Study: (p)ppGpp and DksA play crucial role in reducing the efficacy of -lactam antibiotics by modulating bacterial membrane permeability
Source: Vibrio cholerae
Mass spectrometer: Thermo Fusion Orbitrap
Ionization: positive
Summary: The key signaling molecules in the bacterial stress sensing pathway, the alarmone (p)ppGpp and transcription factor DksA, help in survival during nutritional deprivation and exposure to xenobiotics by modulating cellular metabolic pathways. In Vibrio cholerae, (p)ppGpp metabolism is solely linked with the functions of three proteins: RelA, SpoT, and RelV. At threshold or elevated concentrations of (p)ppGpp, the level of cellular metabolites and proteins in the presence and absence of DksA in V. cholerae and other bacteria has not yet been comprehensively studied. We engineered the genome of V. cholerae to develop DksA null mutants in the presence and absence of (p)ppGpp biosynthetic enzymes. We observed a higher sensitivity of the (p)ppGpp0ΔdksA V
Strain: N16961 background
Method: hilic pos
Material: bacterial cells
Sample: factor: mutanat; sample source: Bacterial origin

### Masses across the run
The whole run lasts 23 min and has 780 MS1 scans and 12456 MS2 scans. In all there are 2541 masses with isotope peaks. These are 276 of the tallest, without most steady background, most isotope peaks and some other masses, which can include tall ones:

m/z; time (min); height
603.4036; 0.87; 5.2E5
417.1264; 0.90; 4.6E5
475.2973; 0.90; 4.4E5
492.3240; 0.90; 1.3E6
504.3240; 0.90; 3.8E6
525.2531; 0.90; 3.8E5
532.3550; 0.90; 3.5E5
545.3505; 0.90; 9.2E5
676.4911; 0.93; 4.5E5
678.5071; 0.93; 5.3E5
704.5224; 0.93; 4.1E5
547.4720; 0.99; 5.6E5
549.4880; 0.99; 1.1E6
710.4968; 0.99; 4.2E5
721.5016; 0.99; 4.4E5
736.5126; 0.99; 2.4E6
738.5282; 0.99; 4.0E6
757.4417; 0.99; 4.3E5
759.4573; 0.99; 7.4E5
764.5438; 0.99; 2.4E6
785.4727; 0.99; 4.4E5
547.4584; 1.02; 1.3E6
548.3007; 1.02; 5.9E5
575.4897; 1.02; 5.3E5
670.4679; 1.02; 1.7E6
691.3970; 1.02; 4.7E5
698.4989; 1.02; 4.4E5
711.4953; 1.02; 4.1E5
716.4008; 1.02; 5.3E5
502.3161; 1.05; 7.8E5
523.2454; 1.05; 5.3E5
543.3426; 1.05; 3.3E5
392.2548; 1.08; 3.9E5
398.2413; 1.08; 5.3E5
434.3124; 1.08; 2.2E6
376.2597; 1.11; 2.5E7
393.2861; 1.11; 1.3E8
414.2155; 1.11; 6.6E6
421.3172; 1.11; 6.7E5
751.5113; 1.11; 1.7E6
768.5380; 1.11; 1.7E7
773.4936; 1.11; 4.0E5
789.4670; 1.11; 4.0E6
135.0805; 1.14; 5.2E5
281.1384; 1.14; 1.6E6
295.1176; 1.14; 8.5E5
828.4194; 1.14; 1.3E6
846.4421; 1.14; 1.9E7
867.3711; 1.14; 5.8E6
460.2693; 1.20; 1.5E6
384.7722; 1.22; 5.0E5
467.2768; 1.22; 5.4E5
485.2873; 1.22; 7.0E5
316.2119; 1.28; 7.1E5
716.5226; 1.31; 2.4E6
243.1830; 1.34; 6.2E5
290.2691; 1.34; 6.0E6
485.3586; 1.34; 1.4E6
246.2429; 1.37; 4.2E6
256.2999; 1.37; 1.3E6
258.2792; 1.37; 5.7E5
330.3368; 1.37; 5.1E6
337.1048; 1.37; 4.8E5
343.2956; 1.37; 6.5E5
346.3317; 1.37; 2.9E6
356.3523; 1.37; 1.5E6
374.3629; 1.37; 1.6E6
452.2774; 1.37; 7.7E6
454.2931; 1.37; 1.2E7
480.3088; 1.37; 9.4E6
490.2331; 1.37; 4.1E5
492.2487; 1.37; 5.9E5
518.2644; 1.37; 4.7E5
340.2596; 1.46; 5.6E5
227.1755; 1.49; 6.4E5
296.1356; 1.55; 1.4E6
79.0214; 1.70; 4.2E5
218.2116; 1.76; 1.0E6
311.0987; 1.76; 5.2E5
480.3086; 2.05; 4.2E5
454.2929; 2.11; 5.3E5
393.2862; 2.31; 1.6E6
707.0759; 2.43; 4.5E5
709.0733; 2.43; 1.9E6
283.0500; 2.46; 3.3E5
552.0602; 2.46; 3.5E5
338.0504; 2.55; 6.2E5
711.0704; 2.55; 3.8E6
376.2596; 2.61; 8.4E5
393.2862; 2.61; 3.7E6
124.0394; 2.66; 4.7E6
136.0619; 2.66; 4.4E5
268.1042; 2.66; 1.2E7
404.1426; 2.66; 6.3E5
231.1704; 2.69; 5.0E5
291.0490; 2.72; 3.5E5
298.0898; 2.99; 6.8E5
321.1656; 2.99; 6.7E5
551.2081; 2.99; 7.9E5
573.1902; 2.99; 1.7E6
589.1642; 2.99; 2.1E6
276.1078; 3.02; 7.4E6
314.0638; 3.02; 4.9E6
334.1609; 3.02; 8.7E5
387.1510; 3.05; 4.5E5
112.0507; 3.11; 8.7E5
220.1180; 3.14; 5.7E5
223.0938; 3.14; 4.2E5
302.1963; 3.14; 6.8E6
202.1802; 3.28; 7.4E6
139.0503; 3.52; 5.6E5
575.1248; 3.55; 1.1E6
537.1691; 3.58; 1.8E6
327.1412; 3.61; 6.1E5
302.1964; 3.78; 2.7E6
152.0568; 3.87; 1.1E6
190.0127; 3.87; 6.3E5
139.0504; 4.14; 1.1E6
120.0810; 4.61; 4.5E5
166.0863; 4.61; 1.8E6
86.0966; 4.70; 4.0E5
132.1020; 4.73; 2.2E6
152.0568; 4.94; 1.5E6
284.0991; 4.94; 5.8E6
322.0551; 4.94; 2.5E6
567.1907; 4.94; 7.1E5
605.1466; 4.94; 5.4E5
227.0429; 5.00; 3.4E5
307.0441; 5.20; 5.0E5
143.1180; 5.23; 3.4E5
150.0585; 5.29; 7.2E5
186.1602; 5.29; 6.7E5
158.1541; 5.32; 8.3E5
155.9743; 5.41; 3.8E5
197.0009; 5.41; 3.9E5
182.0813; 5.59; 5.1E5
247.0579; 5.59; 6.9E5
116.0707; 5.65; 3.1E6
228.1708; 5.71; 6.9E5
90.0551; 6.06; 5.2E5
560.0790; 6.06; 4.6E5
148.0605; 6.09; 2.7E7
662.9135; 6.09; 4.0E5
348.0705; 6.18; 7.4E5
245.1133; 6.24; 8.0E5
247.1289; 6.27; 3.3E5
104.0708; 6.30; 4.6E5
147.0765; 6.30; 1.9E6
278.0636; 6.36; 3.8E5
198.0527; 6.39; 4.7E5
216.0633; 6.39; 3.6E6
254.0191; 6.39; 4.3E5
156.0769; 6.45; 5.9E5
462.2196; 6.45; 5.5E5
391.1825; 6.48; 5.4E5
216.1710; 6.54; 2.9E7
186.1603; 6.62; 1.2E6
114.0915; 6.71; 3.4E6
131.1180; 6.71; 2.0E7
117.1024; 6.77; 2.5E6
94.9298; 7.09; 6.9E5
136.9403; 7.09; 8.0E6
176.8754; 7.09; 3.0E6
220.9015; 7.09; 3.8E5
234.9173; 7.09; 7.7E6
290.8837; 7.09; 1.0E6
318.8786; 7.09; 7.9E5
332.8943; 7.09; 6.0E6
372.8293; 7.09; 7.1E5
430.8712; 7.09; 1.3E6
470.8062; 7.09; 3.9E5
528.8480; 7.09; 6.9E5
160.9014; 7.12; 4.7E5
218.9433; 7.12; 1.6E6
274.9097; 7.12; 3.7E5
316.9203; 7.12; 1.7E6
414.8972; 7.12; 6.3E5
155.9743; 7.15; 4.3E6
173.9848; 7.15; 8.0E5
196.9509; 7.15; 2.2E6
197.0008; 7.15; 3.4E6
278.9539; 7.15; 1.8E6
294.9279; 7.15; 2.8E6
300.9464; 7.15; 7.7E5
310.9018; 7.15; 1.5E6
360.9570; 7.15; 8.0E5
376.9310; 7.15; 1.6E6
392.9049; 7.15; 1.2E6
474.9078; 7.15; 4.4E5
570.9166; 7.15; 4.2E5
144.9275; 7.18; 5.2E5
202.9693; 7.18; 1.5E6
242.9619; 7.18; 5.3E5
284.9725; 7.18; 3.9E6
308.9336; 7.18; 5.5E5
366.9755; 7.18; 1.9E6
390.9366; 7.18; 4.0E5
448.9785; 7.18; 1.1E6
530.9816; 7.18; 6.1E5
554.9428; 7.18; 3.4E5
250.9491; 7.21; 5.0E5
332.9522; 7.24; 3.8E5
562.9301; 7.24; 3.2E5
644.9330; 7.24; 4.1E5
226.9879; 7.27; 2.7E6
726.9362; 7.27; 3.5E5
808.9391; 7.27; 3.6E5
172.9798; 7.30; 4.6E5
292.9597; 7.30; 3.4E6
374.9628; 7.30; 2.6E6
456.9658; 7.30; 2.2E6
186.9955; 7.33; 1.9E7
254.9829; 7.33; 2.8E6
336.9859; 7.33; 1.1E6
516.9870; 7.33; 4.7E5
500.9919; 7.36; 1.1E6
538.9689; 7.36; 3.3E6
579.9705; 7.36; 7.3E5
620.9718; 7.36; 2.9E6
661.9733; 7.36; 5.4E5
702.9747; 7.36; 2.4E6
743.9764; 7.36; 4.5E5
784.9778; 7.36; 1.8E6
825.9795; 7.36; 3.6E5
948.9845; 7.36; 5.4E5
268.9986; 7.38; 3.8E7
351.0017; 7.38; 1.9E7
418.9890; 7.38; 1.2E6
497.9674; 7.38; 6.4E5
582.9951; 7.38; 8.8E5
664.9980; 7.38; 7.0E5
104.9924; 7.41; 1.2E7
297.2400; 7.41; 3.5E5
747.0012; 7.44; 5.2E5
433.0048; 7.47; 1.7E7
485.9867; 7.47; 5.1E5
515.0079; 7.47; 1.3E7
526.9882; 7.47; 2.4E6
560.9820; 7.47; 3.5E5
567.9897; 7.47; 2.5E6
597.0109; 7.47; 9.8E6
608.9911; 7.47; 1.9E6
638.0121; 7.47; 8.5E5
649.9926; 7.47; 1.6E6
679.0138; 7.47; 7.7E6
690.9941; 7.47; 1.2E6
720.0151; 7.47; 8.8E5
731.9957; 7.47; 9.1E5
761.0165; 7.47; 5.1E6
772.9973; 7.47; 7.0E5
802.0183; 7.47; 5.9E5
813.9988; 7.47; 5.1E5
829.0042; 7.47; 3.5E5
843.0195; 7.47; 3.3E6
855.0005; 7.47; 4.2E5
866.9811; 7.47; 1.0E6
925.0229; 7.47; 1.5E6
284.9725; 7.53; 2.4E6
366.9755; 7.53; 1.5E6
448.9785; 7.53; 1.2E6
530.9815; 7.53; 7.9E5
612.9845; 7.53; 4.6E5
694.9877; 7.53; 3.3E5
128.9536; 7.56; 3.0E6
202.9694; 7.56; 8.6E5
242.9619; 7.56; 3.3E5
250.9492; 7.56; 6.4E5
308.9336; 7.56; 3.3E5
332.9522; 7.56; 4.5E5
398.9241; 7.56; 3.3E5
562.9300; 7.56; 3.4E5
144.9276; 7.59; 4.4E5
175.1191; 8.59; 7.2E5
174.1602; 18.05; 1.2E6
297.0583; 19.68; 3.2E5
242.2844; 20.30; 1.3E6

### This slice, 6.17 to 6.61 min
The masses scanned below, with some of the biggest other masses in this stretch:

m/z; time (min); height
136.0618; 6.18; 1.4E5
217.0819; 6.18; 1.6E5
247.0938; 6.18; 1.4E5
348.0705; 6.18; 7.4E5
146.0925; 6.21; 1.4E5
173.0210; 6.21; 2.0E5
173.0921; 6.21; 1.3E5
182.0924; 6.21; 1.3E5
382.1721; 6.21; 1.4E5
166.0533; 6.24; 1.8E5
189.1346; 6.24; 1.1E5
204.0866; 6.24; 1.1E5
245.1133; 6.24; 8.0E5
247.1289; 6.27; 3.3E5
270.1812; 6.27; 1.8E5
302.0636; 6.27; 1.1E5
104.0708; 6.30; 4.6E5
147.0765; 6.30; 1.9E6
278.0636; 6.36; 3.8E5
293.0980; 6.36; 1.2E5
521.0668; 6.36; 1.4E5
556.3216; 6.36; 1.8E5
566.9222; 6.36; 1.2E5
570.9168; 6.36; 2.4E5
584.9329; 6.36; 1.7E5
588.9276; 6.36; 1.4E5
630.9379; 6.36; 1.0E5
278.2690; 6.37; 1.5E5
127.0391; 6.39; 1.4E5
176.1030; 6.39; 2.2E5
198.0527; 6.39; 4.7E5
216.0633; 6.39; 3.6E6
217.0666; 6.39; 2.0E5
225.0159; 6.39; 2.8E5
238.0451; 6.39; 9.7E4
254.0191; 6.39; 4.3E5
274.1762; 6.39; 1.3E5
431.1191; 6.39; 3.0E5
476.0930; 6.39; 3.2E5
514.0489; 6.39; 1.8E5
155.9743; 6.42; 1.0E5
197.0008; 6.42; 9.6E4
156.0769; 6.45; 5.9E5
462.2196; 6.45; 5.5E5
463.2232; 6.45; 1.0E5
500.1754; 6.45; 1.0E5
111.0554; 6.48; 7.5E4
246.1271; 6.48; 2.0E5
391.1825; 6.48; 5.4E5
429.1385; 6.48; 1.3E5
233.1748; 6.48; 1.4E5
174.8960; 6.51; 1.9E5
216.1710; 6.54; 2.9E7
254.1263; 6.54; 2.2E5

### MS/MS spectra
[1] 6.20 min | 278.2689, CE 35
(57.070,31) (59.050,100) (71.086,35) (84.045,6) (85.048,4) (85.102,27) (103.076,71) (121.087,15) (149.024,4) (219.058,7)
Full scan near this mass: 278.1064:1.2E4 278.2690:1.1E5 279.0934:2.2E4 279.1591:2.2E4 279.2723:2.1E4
Tentatively 1-[2-(2-methoxyethoxy)ethoxy]decane, CCCCCCCCCCOCCOCCOC or a related isomer (C15H32O3, [M+NH4]+). Likely class: Organooxygen compounds.
Peaks: 121.087: C5H13O3+ (C10H23N lost); 103.076: C5H11O2+; 85.102: C6H13+; 71.086: C5H11+; 59.050: C3H7O+; 57.070: C4H9+

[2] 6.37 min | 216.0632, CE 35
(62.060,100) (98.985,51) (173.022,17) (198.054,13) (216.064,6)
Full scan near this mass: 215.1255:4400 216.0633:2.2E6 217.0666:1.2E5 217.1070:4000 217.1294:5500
Likely glycerol-3-phosphoethanolamine, NCCOP(=O)(O)OCC(O)CO (C5H14NO6P, [M+H]+). Likely class: Glycerophospholipids.
Possible structures for C5H14NO6P [M+H]+ (probability): glycerol-3-phosphoethanolamine, NCCOP(=O)(O)OCC(O)CO: 0.87; none of these: 0.13
Peaks: 216.064: C5H15NO6P+ (precursor); 198.054: C5H13NO5P+ (H2O lost); 173.022: C3H10O6P+ (C2H5N lost); 98.985: H4O4P+ (C5H11NO2 lost); 62.060: C2H8NO+ (C3H7O5P lost)

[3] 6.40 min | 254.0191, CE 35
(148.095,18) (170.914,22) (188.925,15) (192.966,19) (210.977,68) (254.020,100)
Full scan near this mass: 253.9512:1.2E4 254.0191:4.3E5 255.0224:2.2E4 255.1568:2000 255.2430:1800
Elutes with scan 2, and the two masses fit one molecule, C5H14NO6P, as [M+H]+ there and [M+K]+ here. Likely glycerol-3-phosphoethanolamine, NCCOP(=O)(O)OCC(O)CO (C5H14NO6P, [M+K]+). Another ion of the same compound would help confirm this.
Peaks: 254.020: C5H14KNO6P+ (precursor); 210.977: C3H9KO6P+ (C2H5N lost); 192.966: C3H7KO5P+ (C2H7NO lost)

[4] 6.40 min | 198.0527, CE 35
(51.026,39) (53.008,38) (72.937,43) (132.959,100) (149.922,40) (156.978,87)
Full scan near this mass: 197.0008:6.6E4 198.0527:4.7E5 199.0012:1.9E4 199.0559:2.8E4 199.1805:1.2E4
Composition C5H13NO5P+; not identified further. Another ion of the same compound would help confirm this. Some main peaks are unassigned, so the spectrum may be mixed.

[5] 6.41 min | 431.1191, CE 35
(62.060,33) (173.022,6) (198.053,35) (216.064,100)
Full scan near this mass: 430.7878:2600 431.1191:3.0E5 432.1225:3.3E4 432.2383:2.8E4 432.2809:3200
Elutes with scan 2, and together they fit one molecule, C5H14NO6P, as [M+H]+ there and [2M+H]+ here. That would make the ion C10H29N2O12P2+.
Peaks: 216.064: C5H15NO6P+; 198.053: C5H13NO5P+; 173.022: C3H10O6P+; 62.060: C2H8NO+

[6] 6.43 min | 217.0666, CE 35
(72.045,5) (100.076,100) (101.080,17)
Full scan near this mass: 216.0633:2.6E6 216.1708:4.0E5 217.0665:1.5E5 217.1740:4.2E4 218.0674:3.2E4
Likely formula C5H14NO6P ([M+H]+, ion C5H15NO6P+). The selected precursor is its M+1 isotope peak.

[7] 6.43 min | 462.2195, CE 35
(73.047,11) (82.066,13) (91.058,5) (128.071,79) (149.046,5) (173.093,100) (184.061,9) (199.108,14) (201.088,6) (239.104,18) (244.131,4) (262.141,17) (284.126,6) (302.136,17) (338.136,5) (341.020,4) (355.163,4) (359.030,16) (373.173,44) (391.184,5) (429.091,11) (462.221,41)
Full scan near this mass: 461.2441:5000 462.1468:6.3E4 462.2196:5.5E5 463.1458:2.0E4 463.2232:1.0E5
Tentatively Ala-gamma-Glu-meso-Dap-Ala, CC(N)C(=O)NC(CCC(=O)NC(CCCC(N)C(=O)O)C(=O)NC(C)C(=O)O)C(=O)O or a related isomer (C18H31N5O9, [M+H]+).
Peaks: 462.221: C18H32N5O9+ (precursor); 391.184: C15H27N4O8+ (C3H5NO lost); 373.173: C15H25N4O7+ (C3H7NO2 lost); 338.136: C15H20N3O6+; 302.136: C12H20N3O6+ (C6H12N2O3 lost); 284.126: C12H18N3O5+ (C6H14N2O4 lost); 262.141: C10H20N3O5+; 244.131: C10H18N3O4+; 239.104: C11H15N2O4+; 201.088: C8H13N2O4+; 199.108: C9H15N2O3+; 184.061: C8H10NO4+; 173.093: C7H13N2O3+; 128.071: C6H10NO2+; 82.066: C5H8N+

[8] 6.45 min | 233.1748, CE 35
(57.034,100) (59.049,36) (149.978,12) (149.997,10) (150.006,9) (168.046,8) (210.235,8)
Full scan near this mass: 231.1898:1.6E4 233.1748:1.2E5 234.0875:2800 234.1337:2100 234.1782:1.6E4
Tentative composition C12H25O4+.
Peaks: 59.049: C3H7O+ (C9H18O3 lost); 57.034: C3H5O+ (C9H20O3 lost)

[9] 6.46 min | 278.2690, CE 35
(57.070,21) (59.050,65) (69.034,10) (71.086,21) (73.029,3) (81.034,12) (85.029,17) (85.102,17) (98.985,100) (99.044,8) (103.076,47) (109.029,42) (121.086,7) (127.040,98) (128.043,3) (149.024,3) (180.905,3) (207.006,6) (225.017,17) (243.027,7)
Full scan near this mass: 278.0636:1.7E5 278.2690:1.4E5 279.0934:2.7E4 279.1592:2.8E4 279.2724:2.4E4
Tentative composition C15H36NO3+. The spectrum may be mixed.

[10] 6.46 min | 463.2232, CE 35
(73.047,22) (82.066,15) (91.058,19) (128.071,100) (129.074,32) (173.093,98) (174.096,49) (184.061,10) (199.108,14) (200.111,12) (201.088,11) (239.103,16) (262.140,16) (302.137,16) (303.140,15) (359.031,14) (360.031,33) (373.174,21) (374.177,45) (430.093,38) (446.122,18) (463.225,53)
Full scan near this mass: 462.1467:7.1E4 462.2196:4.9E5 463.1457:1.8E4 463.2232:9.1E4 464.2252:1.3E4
Tentatively Ala-gamma-Glu-meso-Dap-Ala, CC(N)C(=O)NC(CCC(=O)NC(CCCC(N)C(=O)O)C(=O)NC(C)C(=O)O)C(=O)O or a related isomer (C18H31N5O9, [M+H]+). The selected precursor is its M+1 isotope peak.

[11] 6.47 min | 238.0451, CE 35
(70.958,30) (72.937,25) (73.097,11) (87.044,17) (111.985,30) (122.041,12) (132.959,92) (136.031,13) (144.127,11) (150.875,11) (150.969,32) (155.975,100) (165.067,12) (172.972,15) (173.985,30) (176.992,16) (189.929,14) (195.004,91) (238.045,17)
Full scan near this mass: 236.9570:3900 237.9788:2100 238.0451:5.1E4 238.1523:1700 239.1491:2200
Comes out with scan 2, and the two masses fit one molecule, C5H14NO6P, as [M+H]+ there and [M+Na]+ here. So this ion is probably C5H14NNaO6P+.

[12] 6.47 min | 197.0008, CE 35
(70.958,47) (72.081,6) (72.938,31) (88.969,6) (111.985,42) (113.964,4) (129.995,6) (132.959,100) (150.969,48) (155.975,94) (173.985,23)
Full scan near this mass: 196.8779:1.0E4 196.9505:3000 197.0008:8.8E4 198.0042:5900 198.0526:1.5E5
Likely inorganic or metal-containing ion.

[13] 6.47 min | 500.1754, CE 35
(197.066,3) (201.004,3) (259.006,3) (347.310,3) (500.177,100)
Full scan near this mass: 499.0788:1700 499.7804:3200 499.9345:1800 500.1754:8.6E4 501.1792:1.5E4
Appears at about the same time as scan 7, and the two masses fit one molecule, C18H31N5O9, as [M+H]+ there and [M+K]+ here. So this ion is probably C18H31KN5O9+.

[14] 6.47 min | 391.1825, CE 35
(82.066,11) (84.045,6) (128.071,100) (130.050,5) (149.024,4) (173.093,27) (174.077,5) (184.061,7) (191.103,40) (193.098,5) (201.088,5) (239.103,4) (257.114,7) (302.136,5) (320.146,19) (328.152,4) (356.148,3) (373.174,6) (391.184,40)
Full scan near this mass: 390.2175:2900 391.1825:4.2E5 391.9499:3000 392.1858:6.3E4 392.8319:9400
Tentatively alanyl-gamma-glutamyl-meso-diaminopimelic acid, CC(N)C(=O)NC(CCC(=O)NC(CCCC(N)C(=O)O)C(=O)O)C(=O)O or a related isomer (C15H26N4O8, [M+H]+).
Peaks: 391.184: C15H27N4O8+ (precursor); 373.174: C15H25N4O7+ (H2O lost); 320.146: C12H22N3O7+ (C3H5NO lost); 302.136: C12H20N3O6+ (C3H7NO2 lost); 257.114: C11H17N2O5+ (C4H10N2O3 lost); 201.088: C8H13N2O4+ (C7H14N2O4 lost); 193.098: C10H13N2O2+ (C5H14N2O6 lost); 191.103: C7H15N2O4+; 184.061: C8H10NO4+; 174.077: C7H12NO4+; 173.093: C7H13N2O3+; 149.024: C8H5O3+; 130.050: C5H8NO3+; 128.071: C6H10NO2+; 84.045: C4H6NO+; 82.066: C5H8N+

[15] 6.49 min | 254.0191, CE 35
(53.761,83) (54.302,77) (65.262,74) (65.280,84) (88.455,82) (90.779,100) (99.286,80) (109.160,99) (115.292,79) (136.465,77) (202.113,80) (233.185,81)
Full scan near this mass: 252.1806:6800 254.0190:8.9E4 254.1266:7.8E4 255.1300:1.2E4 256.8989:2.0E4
Elutes with scan 2, and the two masses fit one molecule, C5H14NO6P, as [M+H]+ there and [M+K]+ here. The ion is then C5H14KNO6P+.

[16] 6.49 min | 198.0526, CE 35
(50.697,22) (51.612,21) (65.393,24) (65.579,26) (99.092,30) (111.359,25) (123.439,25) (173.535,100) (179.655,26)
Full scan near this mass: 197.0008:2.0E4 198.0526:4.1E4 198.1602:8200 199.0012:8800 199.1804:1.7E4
Tentative composition C5H13NO5P+. Another ion of the same compound would help confirm this. Some main peaks are unassigned, so the spectrum may be mixed.

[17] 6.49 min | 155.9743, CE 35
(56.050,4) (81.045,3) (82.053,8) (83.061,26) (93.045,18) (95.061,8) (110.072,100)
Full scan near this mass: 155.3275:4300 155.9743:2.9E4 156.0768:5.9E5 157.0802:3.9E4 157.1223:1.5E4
No confident formula. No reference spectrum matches. The spectrum may be mixed.

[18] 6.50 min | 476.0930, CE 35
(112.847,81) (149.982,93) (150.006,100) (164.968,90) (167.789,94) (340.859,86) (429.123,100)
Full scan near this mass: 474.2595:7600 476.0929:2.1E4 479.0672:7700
Likely inorganic or metal-containing ion.

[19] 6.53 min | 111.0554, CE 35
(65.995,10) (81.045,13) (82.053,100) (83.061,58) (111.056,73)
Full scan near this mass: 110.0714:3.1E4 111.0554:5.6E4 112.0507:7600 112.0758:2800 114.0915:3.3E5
Likely Imidazole-4-acetaldehyde, O=CCc1c[nH]cn1 (C5H6N2O, [M+H]+). Likely class: Azoles.
Possible structures for C5H6N2O [M+H]+ (probability): Imidazole-4-acetaldehyde, O=CCc1c[nH]cn1: 0.82; none of these: 0.18
Peaks: 111.056: C5H7N2O+ (precursor); 83.061: C4H7N2+ (CO lost); 81.045: C4H5N2+ (CH2O lost)

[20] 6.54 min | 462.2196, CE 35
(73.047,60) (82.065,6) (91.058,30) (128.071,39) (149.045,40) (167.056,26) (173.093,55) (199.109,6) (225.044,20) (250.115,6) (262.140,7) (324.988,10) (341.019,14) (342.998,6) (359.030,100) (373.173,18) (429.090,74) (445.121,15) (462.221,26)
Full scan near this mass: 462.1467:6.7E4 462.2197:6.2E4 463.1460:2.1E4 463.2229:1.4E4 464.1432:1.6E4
Likely siloxane background ion. The spectrum may be mixed.

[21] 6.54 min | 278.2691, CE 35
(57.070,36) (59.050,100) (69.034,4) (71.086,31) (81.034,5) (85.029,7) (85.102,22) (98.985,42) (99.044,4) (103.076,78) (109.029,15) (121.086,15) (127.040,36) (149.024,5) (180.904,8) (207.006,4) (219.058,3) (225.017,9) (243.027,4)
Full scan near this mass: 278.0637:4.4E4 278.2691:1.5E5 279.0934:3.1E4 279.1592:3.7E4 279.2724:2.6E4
Tentatively 1-[2-(2-methoxyethoxy)ethoxy]decane, CCCCCCCCCCOCCOCCOC or a related isomer (C15H32O3, [M+NH4]+).
Peaks: 121.086: C5H13O3+ (C10H23N lost); 103.076: C5H11O2+; 85.102: C6H13+; 71.086: C5H11+; 69.034: C4H5O+; 59.050: C3H7O+; 57.070: C4H9+

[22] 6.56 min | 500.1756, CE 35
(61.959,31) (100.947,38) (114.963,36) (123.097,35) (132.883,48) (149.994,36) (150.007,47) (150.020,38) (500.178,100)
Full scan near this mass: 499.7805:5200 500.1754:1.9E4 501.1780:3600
Appears at about the same time as scan 7, and together they fit one molecule, C18H31N5O9, as [M+H]+ there and [M+K]+ here. So this ion is probably C18H31KN5O9+.

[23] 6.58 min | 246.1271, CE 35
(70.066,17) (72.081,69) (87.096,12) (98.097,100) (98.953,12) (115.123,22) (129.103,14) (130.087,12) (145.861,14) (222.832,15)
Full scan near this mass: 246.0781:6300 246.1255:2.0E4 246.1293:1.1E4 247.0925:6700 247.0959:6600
Tentative composition C10H20N3O2S+. The spectrum may be mixed.
Peaks: 130.087: C6H12NO2+ (C4H8N2S lost); 129.103: C6H13N2O+ (C4H7NOS lost); 115.123: C6H15N2+ (C4H5NO2S lost); 98.097: C6H12N+ (C4H8N2O2S lost); 72.081: C4H10N+ (C6H10N2O2S lost); 70.066: C4H8N+ (C6H12N2O2S lost)

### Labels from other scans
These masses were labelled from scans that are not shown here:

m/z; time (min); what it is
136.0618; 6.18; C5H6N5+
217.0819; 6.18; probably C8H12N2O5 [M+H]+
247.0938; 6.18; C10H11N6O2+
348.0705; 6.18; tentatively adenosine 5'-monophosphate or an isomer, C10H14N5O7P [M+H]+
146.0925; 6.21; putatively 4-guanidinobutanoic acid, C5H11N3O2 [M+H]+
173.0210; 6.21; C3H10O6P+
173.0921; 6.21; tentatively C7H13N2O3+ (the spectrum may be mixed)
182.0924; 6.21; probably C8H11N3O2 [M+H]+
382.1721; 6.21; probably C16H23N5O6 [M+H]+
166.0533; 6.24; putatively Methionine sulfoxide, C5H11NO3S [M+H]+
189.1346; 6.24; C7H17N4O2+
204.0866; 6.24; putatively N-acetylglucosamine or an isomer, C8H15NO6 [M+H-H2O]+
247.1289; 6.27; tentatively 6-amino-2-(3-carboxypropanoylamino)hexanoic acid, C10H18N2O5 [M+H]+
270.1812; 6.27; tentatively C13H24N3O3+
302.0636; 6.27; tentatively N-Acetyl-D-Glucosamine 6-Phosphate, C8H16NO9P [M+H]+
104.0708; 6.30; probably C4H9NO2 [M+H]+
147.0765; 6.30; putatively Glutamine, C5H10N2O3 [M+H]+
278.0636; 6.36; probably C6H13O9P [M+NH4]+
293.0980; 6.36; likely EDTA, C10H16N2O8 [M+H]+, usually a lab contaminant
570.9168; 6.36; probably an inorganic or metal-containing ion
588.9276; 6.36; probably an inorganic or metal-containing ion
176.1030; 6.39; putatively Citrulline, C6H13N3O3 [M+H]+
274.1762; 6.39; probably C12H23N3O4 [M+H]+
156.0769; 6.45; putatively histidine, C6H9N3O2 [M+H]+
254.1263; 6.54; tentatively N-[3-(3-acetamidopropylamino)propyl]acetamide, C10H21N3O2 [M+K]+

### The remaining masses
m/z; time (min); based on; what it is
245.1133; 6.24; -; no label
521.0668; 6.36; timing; probably [2M+H]+ of the molecule that gives 278.0636 (C6H13O9P)
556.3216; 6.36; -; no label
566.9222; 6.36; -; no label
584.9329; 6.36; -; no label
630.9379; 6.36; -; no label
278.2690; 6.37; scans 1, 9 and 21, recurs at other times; tentatively 1-[2-(2-methoxyethoxy)ethoxy]decane or an isomer, C15H32O3 [M+NH4]+, usually a lab contaminant (perhaps background, or a peak's tail)
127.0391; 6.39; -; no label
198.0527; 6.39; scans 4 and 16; probably C5H13NO5P+ (the spectrum may be mixed)
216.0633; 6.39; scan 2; likely glycerol-3-phosphoethanolamine, C5H14NO6P [M+H]+
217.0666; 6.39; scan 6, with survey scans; probably an isotope peak of 216.0633
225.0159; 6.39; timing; probably [M+H-2H2O]+ of the molecule that gives 278.0636 (C6H13O9P)
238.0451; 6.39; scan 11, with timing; probably [M+Na]+ of the molecule that gives 216.0633 (likely glycerol-3-phosphoethanolamine)
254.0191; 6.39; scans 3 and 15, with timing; probably [M+K]+ of the molecule that gives 216.0633 (likely glycerol-3-phosphoethanolamine)
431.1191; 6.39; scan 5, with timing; probably [2M+H]+ of the molecule that gives 216.0633 (likely glycerol-3-phosphoethanolamine)
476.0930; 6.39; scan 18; probably an inorganic or metal-containing ion
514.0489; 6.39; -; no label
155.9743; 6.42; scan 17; no label
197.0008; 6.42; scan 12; probably an inorganic or metal-containing ion
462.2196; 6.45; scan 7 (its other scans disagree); tentatively Ala-gamma-Glu-meso-Dap-Ala or an isomer, C18H31N5O9 [M+H]+
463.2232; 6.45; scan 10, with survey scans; probably an isotope peak of 462.2196
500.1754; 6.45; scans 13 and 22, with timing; probably [M+K]+ of the molecule that gives 462.2196 (tentatively Ala-gamma-Glu-meso-Dap-Ala or an isomer)
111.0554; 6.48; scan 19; likely Imidazole-4-acetaldehyde, C5H6N2O [M+H]+
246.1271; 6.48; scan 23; tentatively C10H20N3O2S+ (the spectrum may be mixed)
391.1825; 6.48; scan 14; tentatively alanyl-gamma-glutamyl-meso-diaminopimelic acid or an isomer, C15H26N4O8 [M+H]+
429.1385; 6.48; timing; probably [M+K]+ of the molecule that gives 391.1825 (C15H26N4O8)
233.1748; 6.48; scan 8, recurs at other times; tentatively C12H25O4+ (perhaps background, or a peak's tail)
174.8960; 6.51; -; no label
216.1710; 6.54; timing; probably [M+H]+ of the molecule that gives 254.1263 (C10H21N3O2)

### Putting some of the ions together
- At 6.36 min, 3 masses probably come from one molecule, C6H13O9P: 278.0636 [M+NH4]+, 225.0159 [M+H-2H2O]+ and 521.0668 [2M+H]+.
- At 6.39 min, 4 masses probably come from one molecule, likely glycerol-3-phosphoethanolamine (C5H14NO6P): 216.0633 [M+H]+, 238.0451 [M+Na]+, 254.0191 [M+K]+ and 431.1191 [2M+H]+.
- At 6.45 min, 2 masses probably come from one molecule, tentatively Ala-gamma-Glu-meso-Dap-Ala or an isomer (C18H31N5O9): 462.2196 [M+H]+ and 500.1754 [M+K]+.
- At 6.48 min, 2 masses probably come from one molecule, tentatively alanyl-gamma-glutamyl-meso-diaminopimelic acid or an isomer (C15H26N4O8): 391.1825 [M+H]+ and 429.1385 [M+K]+.
- At 6.54 min, 2 masses probably come from one molecule, tentatively N-[3-(3-acetamidopropylamino)propyl]acetamide (C10H21N3O2): 254.1263 [M+K]+ and 216.1710 [M+H]+.